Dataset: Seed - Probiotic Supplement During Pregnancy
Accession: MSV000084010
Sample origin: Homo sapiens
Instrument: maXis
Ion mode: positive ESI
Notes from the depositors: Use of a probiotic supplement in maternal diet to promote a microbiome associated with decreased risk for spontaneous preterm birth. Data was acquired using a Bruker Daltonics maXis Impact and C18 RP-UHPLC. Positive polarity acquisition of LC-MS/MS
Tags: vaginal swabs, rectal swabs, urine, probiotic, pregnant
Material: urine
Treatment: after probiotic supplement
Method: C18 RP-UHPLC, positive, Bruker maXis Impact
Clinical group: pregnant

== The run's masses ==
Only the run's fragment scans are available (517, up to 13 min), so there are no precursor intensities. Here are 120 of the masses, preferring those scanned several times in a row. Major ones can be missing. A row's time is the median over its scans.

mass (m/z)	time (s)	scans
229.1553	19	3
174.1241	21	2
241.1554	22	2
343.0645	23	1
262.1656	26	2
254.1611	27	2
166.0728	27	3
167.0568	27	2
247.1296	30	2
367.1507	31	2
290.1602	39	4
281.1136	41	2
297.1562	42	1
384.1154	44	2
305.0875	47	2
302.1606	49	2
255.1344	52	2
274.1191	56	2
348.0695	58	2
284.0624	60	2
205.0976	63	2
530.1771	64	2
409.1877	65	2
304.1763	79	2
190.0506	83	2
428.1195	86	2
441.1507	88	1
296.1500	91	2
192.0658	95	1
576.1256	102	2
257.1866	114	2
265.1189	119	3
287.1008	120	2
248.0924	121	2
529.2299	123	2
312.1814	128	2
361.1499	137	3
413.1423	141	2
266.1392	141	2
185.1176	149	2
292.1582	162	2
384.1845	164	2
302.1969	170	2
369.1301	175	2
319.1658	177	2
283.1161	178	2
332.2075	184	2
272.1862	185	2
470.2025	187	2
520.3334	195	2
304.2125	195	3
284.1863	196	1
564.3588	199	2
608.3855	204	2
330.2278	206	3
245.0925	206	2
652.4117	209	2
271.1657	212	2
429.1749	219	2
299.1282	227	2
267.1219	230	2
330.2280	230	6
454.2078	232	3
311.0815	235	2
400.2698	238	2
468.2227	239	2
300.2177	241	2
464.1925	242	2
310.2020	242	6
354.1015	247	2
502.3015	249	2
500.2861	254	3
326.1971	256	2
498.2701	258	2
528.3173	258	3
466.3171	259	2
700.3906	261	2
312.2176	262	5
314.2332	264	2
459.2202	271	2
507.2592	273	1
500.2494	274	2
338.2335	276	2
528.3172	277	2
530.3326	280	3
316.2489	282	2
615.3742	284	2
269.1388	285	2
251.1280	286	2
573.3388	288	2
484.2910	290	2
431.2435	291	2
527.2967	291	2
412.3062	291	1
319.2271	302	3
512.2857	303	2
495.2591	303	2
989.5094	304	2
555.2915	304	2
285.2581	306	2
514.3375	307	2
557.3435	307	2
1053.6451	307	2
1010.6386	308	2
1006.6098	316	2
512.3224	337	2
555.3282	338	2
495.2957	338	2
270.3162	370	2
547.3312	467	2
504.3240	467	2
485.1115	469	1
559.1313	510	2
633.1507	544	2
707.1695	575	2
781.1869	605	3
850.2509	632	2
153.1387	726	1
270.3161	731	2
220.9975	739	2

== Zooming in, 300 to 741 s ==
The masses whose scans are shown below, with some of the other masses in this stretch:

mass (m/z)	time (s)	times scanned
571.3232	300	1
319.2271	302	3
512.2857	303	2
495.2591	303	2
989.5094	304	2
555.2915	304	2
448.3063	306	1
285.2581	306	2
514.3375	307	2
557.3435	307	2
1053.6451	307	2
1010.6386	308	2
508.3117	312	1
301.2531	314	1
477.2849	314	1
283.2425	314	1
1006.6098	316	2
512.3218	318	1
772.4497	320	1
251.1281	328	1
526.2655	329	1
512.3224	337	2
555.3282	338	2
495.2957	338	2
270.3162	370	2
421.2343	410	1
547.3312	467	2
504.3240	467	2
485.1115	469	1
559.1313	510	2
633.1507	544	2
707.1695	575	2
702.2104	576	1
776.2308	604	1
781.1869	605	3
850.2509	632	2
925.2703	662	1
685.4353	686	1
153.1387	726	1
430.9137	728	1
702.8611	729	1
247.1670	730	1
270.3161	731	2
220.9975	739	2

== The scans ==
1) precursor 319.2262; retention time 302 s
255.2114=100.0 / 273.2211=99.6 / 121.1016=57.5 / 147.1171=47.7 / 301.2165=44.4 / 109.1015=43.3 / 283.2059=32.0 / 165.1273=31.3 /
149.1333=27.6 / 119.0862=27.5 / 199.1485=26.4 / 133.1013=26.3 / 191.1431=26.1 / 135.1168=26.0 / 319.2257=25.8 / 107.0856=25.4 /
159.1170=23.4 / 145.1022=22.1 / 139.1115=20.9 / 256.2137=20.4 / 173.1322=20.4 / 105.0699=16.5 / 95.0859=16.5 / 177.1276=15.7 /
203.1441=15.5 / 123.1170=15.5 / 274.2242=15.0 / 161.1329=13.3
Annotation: Composition C20H31O3+; not identified further. (p = 1.00). Likely class: Prenol lipids.
Peaks: 95.0859 C7H11+ | 105.0699 C8H9+ | 107.0856 C8H11+ | 109.1015 C8H13+ | 119.0862 C9H11+ | 121.1016 C9H13+ | 123.1170 C9H15+ | 133.1013 C10H13+ | 135.1168 C10H15+ | 139.1115 C9H15O+ | 145.1022 C11H13+ | 147.1171 C11H15+ | 149.1333 C11H17+ | 159.1170 C12H15+ | 161.1329 C12H17+ | 165.1273 C11H17O+ | 173.1322 C13H17+ | 177.1276 C12H17O+ | 191.1431 C13H19O+ | 199.1485 C15H19+ | 203.1441 C14H19O+ | 255.2114 C19H27+ loss of CH2O2 + H2O | 273.2211 C19H29O+ loss of CH2O2 | 283.2059 C20H27O+ loss of 2 H2O | 301.2165 C20H29O2+ loss of H2O | 319.2257 C20H31O3+ (precursor)

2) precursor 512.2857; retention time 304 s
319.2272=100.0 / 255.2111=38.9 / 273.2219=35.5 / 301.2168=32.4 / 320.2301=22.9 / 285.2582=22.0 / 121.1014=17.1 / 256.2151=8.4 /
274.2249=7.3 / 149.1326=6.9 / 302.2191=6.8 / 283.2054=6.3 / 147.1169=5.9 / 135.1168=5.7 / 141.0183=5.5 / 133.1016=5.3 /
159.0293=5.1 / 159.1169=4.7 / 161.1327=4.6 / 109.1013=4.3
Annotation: C26H42NO9+; most likely C26H38O9 as [M+NH4]+. No structure assigned. (p = 0.89).
Peaks: 109.1013 C8H13+ | 121.1014 C9H13+ | 133.1016 C10H13+ | 135.1168 C10H15+ | 141.0183 C6H5O4+ | 147.1169 C11H15+ | 149.1326 C11H17+ | 159.0293 C6H7O5+ | 159.1169 C12H15+ | 161.1327 C12H17+ | 255.2111 C19H27+ | 273.2219 C19H29O+ | 283.2054 C20H27O+ | 285.2582 C21H33+ | 301.2168 C20H29O2+ | 319.2272 C20H31O3+

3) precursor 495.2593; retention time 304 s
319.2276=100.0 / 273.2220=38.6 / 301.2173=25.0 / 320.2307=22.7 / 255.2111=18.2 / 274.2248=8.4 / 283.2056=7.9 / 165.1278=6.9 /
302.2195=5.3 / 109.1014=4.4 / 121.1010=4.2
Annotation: Comes out with scan 2, and the two masses fit one molecule, C26H38O9, as [M+NH4]+ there and [M+H]+ here. So this ion is probably C26H39O9+.
Possible structures for C26H38O9 [M+H]+ (probability): CC12CCC3C(CCC4C(C)(C(=O)OC5OC(C(=O)O)C(O)C(O)C5O)CCCC34C)(CC1=O)C2 (in silico) 0.11 | not listed 0.89
Peaks: 109.1014 C8H13+ | 121.1010 C9H13+ | 165.1278 C11H17O+ | 255.2111 C19H27+ | 273.2220 C19H29O+ | 283.2056 C20H27O+ | 301.2173 C20H29O2+ | 319.2276 C20H31O3+

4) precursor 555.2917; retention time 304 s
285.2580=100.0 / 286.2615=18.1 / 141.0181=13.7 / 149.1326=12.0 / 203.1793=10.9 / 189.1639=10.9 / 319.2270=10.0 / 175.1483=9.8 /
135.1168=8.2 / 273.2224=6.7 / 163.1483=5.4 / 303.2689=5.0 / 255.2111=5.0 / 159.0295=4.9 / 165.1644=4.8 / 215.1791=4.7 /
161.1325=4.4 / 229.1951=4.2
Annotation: Low-mass fragments fit 163.1483 C12H19+, 149.1326 C11H17+, 135.1168 C10H15+. Tentative formulas, best first: C27H43N2O10+, score 0.42.

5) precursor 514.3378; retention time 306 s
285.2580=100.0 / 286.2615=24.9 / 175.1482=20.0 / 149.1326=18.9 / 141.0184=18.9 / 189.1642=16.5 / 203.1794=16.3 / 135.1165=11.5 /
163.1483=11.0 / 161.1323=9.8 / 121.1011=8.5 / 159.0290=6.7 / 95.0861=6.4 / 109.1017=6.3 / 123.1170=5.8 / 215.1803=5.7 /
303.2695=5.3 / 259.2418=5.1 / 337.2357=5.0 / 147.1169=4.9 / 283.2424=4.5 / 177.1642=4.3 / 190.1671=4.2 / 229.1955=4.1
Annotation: Tentatively Pregnanediol glucuronide, CC(O)C1CCC2C3CCC4CC(OC5OC(C(=O)O)C(O)C(O)C5O)CCC4(C)C3CCC12C or a related isomer (C27H44O8, [M+NH4]+). (p = 0.57). Likely class: Steroids and steroid derivatives.
Peaks: 95.0861 C7H11+ | 109.1017 C8H13+ | 121.1011 C9H13+ | 123.1170 C9H15+ | 135.1165 C10H15+ | 141.0184 C6H5O4+ | 147.1169 C11H15+ | 149.1326 C11H17+ | 159.0290 C6H7O5+ | 161.1323 C12H17+ | 163.1483 C12H19+ | 175.1482 C13H19+ | 177.1642 C13H21+ | 189.1642 C14H21+ | 203.1794 C15H23+ | 215.1803 C16H23+ | 229.1955 C17H25+ | 259.2418 C19H31+ | 285.2580 C21H33+ | 303.2695 C21H35O+

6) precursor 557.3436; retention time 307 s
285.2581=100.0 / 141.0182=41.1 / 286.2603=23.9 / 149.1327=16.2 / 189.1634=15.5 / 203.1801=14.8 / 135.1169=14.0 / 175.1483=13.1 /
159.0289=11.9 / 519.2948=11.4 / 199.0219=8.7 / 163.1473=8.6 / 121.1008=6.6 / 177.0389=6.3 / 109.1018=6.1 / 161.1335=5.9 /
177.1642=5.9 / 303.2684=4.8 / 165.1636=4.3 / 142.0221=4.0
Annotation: C28H49N2O9+; most likely C28H45NO9 as [M+NH4]+. No structure assigned. (p = 0.75). Likely class: Steroids and steroid derivatives.
Possible structures for C28H45NO9 [M+NH4]+ (probability): CC(OC1OC(C(=O)O)C(O)C(O)C1O)C1CCC2C3CCC4CC(OC(N)=O)CCC4(C)C3CCC12C (in silico) 0.07 | CC(OC(N)=O)C1CCC2C3CCC4CC(OC5OC(C(=O)O)C(O)C(O)C5O)CCC4(C)C3CCC12C (in silico) 0.03 | not listed 0.90
Peaks: 109.1018 C8H13+ | 121.1008 C9H13+ | 135.1169 C10H15+ | 141.0182 C6H5O4+ | 149.1327 C11H17+ | 159.0289 C6H7O5+ | 161.1335 C12H17+ | 165.1636 C12H21+ | 175.1483 C13H19+ | 177.0389 C6H9O6+ | 177.1642 C13H21+ | 189.1634 C14H21+ | 203.1801 C15H23+ | 285.2581 C21H33+ | 303.2684 C21H35O+

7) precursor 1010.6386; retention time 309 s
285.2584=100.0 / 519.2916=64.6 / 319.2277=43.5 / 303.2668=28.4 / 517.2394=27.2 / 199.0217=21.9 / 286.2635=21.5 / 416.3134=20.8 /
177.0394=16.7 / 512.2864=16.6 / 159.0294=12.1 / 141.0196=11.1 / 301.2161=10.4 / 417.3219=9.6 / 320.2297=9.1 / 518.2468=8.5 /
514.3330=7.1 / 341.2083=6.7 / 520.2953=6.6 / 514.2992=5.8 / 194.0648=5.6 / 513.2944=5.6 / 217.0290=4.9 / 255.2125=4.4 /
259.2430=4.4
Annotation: Comes out with scan 5, and together they fit one molecule, C27H44O8, as [M+NH4]+ there and [2M+NH4]+ here. That would make the ion C54H92NO16+.
Peaks: 159.0294 C6H7O5+ | 177.0394 C6H9O6+ | 259.2430 C19H31+ | 285.2584 C21H33+ | 301.2161 C20H29O2+ | 319.2277 C20H31O3+ | 417.3219 C23H45O6+ | 512.2864 C26H42NO9+ | 514.3330 C34H44NO3+ | 517.2394 C35H33O4+ | 519.2916 C36H39O3+

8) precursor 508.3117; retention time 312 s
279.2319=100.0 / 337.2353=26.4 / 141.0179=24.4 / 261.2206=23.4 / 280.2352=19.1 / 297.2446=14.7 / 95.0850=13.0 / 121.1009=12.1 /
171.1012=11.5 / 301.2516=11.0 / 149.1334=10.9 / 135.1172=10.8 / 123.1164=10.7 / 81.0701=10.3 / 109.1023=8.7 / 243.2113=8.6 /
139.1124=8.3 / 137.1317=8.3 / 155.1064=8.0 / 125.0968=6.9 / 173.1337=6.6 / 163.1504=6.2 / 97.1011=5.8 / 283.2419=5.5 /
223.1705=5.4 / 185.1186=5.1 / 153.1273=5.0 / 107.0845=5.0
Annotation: C24H46NO10+; most likely C24H42O10 as [M+NH4]+. No structure assigned. (p = 0.97). Likely class: Fatty Acyls.
Possible structures for C24H42O10 [M+NH4]+ (probability): 12-Hydroxy-13-O-glucuronoside-octadec-9Z-enoate, CCCCCC(O)C(CC=CCCCCCCCC(=O)O)OC1OC(C(=O)O)C(O)C(O)C1O 0.10 | 9-Hydroxy-10-O-glucuronoside-12Z-octadecenoate, CCCCCC=CCC(OC1OC(C(=O)O)C(O)C(O)C1O)C(O)CCCCCCCC(=O)O 0.08 | 12-O-Glucuronoside-13-hydroxyoctadec-9Z-enoate, CCCCCC(OC1OC(C(=O)O)C(O)C(O)C1O)C(O)CC=CCCCCCCCC(=O)O 0.08 | 10-Hydroxy-octadec-12Z-enoate-9-glucuronide, CCCCCC=CCC(O)C(CCCCCCCC(=O)O)OC1OC(C(=O)O)C(O)C(O)C1O 0.07 | not listed 0.67
Peaks: 81.0701 C6H9+ | 95.0850 C7H11+ | 97.1011 C7H13+ | 121.1009 C9H13+ | 123.1164 C9H15+ | 125.0968 C8H13O+ | 135.1172 C10H15+ | 137.1317 C10H17+ | 139.1124 C9H15O+ | 141.0179 C6H5O4+ | 149.1334 C11H17+ | 153.1273 C10H17O+ | 155.1064 C9H15O2+ | 171.1012 C9H15O3+ | 173.1337 C13H17+ | 223.1705 C14H23O2+ | 243.2113 C18H27+ | 261.2206 C18H29O+ | 279.2319 C18H31O2+ | 283.2419 C21H31+ | 297.2446 C21H31N+• | 301.2516 C21H33O+

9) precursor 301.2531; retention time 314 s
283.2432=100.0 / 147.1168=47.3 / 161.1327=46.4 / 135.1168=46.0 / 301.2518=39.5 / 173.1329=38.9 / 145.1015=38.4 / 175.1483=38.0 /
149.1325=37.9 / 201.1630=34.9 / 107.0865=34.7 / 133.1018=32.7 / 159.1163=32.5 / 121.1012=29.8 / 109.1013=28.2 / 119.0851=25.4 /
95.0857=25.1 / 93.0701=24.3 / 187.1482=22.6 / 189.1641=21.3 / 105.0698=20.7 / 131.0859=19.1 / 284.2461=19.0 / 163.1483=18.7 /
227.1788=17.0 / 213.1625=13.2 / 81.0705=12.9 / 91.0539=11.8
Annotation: Composition C21H33O+; not identified further. (p = 1.00). Likely class: Steroids and steroid derivatives.
Peaks: 81.0705 C6H9+ | 91.0539 C7H7+ | 93.0701 C7H9+ | 95.0857 C7H11+ | 105.0698 C8H9+ | 107.0865 C8H11+ | 109.1013 C8H13+ | 119.0851 C9H11+ | 121.1012 C9H13+ | 131.0859 C10H11+ | 133.1018 C10H13+ | 135.1168 C10H15+ | 145.1015 C11H13+ | 147.1168 C11H15+ | 149.1325 C11H17+ | 159.1163 C12H15+ | 161.1327 C12H17+ | 163.1483 C12H19+ | 173.1329 C13H17+ | 175.1483 C13H19+ | 187.1482 C14H19+ | 189.1641 C14H21+ | 227.1788 C17H23+ loss of C4H10O | 283.2432 C21H31+ loss of H2O | 301.2518 C21H33O+ (precursor)

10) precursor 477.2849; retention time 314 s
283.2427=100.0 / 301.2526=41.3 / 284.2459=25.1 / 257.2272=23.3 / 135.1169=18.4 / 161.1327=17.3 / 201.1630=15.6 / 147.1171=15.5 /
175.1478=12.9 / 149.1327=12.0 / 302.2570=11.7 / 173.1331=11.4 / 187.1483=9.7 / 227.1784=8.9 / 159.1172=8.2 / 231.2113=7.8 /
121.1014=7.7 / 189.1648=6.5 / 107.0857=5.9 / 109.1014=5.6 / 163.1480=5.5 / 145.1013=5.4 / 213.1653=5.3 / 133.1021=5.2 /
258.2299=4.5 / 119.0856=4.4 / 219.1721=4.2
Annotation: Tentative composition C27H41O7+. (p = 0.72). Likely class: Steroids and steroid derivatives.
Peaks: 107.0857 C8H11+ | 109.1014 C8H13+ | 119.0856 C9H11+ | 121.1014 C9H13+ | 133.1021 C10H13+ | 135.1169 C10H15+ | 145.1013 C11H13+ | 147.1171 C11H15+ | 149.1327 C11H17+ | 159.1172 C12H15+ | 161.1327 C12H17+ | 163.1480 C12H19+ | 173.1331 C13H17+ | 175.1478 C13H19+ | 187.1483 C14H19+ | 189.1648 C14H21+ | 231.2113 C17H27+ | 257.2272 C19H29+ | 283.2427 C21H31+ | 301.2526 C21H33O+

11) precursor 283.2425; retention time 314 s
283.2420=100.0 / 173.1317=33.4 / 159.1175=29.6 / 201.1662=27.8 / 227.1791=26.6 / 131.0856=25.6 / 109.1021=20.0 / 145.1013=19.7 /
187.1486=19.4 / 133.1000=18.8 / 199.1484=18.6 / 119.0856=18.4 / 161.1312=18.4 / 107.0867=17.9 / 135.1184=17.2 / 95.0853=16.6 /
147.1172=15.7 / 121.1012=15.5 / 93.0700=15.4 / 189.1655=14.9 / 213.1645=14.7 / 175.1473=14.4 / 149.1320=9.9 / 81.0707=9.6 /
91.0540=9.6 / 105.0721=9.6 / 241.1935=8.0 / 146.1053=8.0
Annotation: Composition C21H31+; not identified further. (p = 0.95).
Possible structures for C21H34O2 [M+H-2H2O]+ (probability): C=CC1CCC2C3C(O)CC4CC(O)CCC4(C)C3CCC12C 0.16 | C=CC1CCC2C3CCC4CC(O)CCC4(C)C3CC(O)C12C 0.09 | not listed 0.75
Peaks: 81.0707 C6H9+ | 91.0540 C7H7+ | 93.0700 C7H9+ | 95.0853 C7H11+ | 109.1021 C8H13+ | 119.0856 C9H11+ | 121.1012 C9H13+ | 131.0856 C10H11+ | 145.1013 C11H13+ | 147.1172 C11H15+ | 149.1320 C11H17+ | 159.1175 C12H15+ | 173.1317 C13H17+ | 187.1486 C14H19+ loss of C7H12 | 199.1484 C15H19+ loss of C6H12 | 213.1645 C16H21+ loss of C5H10 | 227.1791 C17H23+ loss of C4H8 | 283.2420 C21H31+ (precursor)

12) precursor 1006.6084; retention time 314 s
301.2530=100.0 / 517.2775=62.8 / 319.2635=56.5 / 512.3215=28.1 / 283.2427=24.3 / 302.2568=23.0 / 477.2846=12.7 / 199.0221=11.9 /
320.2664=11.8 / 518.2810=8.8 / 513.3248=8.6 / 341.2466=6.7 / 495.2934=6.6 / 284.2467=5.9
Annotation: Tentative composition C54H88NO16+. Another ion of the same compound would help confirm this. (p = 0.58).
Peaks: 283.2427 C21H31+ | 301.2530 C21H33O+ | 319.2635 C21H35O2+ | 341.2466 C23H33O2+ | 477.2846 C27H41O7+ | 512.3215 C27H46NO8+ | 517.2775 C39H35N+•

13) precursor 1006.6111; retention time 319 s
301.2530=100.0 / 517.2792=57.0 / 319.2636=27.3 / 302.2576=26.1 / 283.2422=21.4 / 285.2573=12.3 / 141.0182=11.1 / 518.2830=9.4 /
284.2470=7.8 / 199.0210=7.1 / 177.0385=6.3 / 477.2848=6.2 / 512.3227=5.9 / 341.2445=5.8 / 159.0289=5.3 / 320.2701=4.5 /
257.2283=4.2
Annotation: Tentative composition C54H88NO16+. Another ion of the same compound would help confirm this. (p = 0.72).
Peaks: 141.0182 C6H5O4+ | 159.0289 C6H7O5+ | 283.2422 C21H31+ | 285.2573 C21H33+ | 301.2530 C21H33O+ | 319.2636 C21H35O2+ | 477.2848 C27H41O7+ | 512.3227 C27H46NO8+ | 517.2792 C29H41O8+

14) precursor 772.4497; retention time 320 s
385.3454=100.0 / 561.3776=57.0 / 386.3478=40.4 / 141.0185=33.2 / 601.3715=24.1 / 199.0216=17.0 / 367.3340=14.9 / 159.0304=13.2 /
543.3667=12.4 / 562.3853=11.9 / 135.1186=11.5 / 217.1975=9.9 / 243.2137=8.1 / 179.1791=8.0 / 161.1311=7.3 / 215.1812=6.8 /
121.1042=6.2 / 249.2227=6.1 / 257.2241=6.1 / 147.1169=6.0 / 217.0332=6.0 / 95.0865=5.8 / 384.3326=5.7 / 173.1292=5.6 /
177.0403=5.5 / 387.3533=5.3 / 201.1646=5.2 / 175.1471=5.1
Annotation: Tentative composition C39H66NO14+. (p = 0.70).
Peaks: 95.0865 C7H11+ | 141.0185 C6H5O4+ | 147.1169 C11H15+ | 177.0403 C6H9O6+ | 179.1791 C13H23+ | 201.1646 C15H21+ | 249.2227 C17H29O+ | 385.3454 C27H45O+ | 543.3667 C33H51O6+ | 561.3776 C33H53O7+ | 562.3853 C33H54O7+•

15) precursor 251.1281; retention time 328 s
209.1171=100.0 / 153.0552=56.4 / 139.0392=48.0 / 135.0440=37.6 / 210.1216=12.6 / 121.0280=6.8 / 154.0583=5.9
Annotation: C14H19O4+; most likely C14H18O4 as [M+H]+. No structure assigned. (p = 0.79).
Peaks: 121.0280 C7H5O2+ | 135.0440 C8H7O2+ | 139.0392 C7H7O3+ | 153.0552 C8H9O3+ loss of C6H10O | 209.1171 C12H17O3+ loss of C2H2O

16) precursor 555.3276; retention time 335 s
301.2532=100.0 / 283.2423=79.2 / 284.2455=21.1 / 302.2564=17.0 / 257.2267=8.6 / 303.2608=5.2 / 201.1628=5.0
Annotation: C28H47N2O9+; most likely C28H43NO9 as [M+NH4]+. No structure assigned. (p = 0.72).
Possible structures for C28H43NO9 [M+NH4]+ (probability): CC(=O)C1CCC2C3CCC4CC(OC(=O)NC5OC(C(=O)O)C(O)C(O)C5O)CCC4(C)C3CCC12C (in silico) 0.13 | not listed 0.87
Peaks: 257.2267 C19H29+ | 283.2423 C21H31+ | 301.2532 C21H33O+

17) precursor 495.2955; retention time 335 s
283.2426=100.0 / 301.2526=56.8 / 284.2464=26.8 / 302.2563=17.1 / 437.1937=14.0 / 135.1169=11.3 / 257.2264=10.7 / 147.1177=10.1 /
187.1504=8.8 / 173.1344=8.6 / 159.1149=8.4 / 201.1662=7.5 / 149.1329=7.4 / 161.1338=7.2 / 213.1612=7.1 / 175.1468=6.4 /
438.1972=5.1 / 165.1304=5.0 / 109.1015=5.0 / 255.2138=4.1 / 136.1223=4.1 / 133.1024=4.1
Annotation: Composition C27H43O8+; not identified further. Another ion of the same compound would help confirm this. (p = 0.94).
Peaks: 109.1015 C8H13+ | 135.1169 C10H15+ | 147.1177 C11H15+ | 149.1329 C11H17+ | 257.2264 C19H29+ | 283.2426 C21H31+ | 301.2526 C21H33O+

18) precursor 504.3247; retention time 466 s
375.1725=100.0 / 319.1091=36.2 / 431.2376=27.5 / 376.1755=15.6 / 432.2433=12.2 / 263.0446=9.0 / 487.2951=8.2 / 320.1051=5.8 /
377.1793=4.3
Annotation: Tentatively CC(C)(C)c1cc2c(c(C(C)(C)C)c1)OP(=O)(O)Oc1c(cc(C(C)(C)C)cc1C(C)(C)C)C2 (C29H43O4P, [M+NH4]+). (p = 0.62).
Possible structures for C29H43O4P [M+NH4]+ (probability): CC(C)(C)c1cc2c(c(C(C)(C)C)c1)OP(=O)(O)Oc1c(cc(C(C)(C)C)cc1C(C)(C)C)C2 0.62 | not listed 0.38
Peaks: 319.1091 C17H20O4P+ | 320.1051 C16H19NO4P+ | 375.1725 C21H28O4P+

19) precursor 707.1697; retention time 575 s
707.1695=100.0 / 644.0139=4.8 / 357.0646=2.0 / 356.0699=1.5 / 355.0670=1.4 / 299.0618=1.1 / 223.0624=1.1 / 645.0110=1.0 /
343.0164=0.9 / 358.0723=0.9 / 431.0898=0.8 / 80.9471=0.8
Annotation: Likely siloxane background ion. A better scan would help confirm this. (p = 0.93)

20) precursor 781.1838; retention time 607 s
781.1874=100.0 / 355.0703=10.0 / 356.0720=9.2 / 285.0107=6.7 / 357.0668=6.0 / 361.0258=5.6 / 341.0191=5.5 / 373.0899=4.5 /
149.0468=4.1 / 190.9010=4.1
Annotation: Likely siloxane background ion. A better scan would help confirm this. (p = 0.93)

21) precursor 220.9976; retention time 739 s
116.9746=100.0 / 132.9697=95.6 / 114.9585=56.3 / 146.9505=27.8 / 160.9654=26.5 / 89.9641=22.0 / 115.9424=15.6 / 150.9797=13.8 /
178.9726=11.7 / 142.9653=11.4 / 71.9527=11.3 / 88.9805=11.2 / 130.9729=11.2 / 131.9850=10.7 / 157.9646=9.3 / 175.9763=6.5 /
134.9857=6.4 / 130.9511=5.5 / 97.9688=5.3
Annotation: Likely inorganic or metal-containing ion. (p = 0.80)

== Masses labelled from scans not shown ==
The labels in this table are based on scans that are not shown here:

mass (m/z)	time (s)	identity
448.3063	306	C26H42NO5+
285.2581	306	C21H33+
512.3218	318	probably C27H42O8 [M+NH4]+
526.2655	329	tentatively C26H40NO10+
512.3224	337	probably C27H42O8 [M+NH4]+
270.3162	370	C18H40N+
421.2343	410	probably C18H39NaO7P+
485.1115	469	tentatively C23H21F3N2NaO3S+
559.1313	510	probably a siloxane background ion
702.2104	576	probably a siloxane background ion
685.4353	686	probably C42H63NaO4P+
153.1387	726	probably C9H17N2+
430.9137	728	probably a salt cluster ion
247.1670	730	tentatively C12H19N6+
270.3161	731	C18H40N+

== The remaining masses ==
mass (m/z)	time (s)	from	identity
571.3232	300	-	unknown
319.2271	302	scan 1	C20H31O3+
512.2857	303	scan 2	probably C26H38O9 [M+NH4]+
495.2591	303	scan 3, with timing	probably [M+H]+ of the molecule that gives 512.2857 (C26H38O9)
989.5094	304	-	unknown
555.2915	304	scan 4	unknown
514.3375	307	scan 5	tentatively Pregnanediol glucuronide or an isomer, C27H44O8 [M+NH4]+
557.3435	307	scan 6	probably C28H45NO9 [M+NH4]+
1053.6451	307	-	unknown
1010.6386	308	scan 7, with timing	probably [2M+NH4]+ of the molecule that gives 514.3375 (tentatively Pregnanediol glucuronide or an isomer)
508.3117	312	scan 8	probably C24H42O10 [M+NH4]+
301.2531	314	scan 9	C21H33O+
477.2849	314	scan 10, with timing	probably [M+H-H2O]+ of the molecule that gives 512.3218 (C27H42O8)
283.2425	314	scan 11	C21H31+
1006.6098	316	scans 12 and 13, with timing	probably [2M+NH4]+ of the molecule that gives 512.3218 (C27H42O8)
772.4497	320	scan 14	tentatively C39H66NO14+
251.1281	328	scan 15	probably C14H18O4 [M+H]+
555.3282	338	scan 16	probably C28H43NO9 [M+NH4]+
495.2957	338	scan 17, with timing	probably [M+H]+ of the molecule that gives 512.3224 (C27H42O8)
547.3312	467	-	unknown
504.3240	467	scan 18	tentatively CC(C)(C)c1cc2c(c(C(C)(C)C)c1)OP(=O)(O)Oc1c(cc(C(C)(C)C)cc1C(C)(C)C)C2, C29H43O4P [M+NH4]+, usually a lab contaminant
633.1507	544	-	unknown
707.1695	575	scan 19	probably a siloxane background ion
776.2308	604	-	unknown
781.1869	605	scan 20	probably a siloxane background ion
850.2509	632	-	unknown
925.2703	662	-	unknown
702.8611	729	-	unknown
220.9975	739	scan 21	probably an inorganic or metal-containing ion

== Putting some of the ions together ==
- At 303 s, 2 masses probably come from one molecule, C26H38O9: 512.2857 [M+NH4]+ and 495.2591 [M+H]+.
- At 307 s, 2 masses probably come from one molecule, tentatively Pregnanediol glucuronide or an isomer (C27H44O8): 514.3375 [M+NH4]+ and 1010.6386 [2M+NH4]+.
- At 318 s, 3 masses probably come from one molecule, C27H42O8: 512.3218 [M+NH4]+, 477.2849 [M+H-H2O]+ and 1006.6098 [2M+NH4]+.
- At 337 s, 2 masses probably come from one molecule, C27H42O8: 512.3224 [M+NH4]+ and 495.2957 [M+H]+.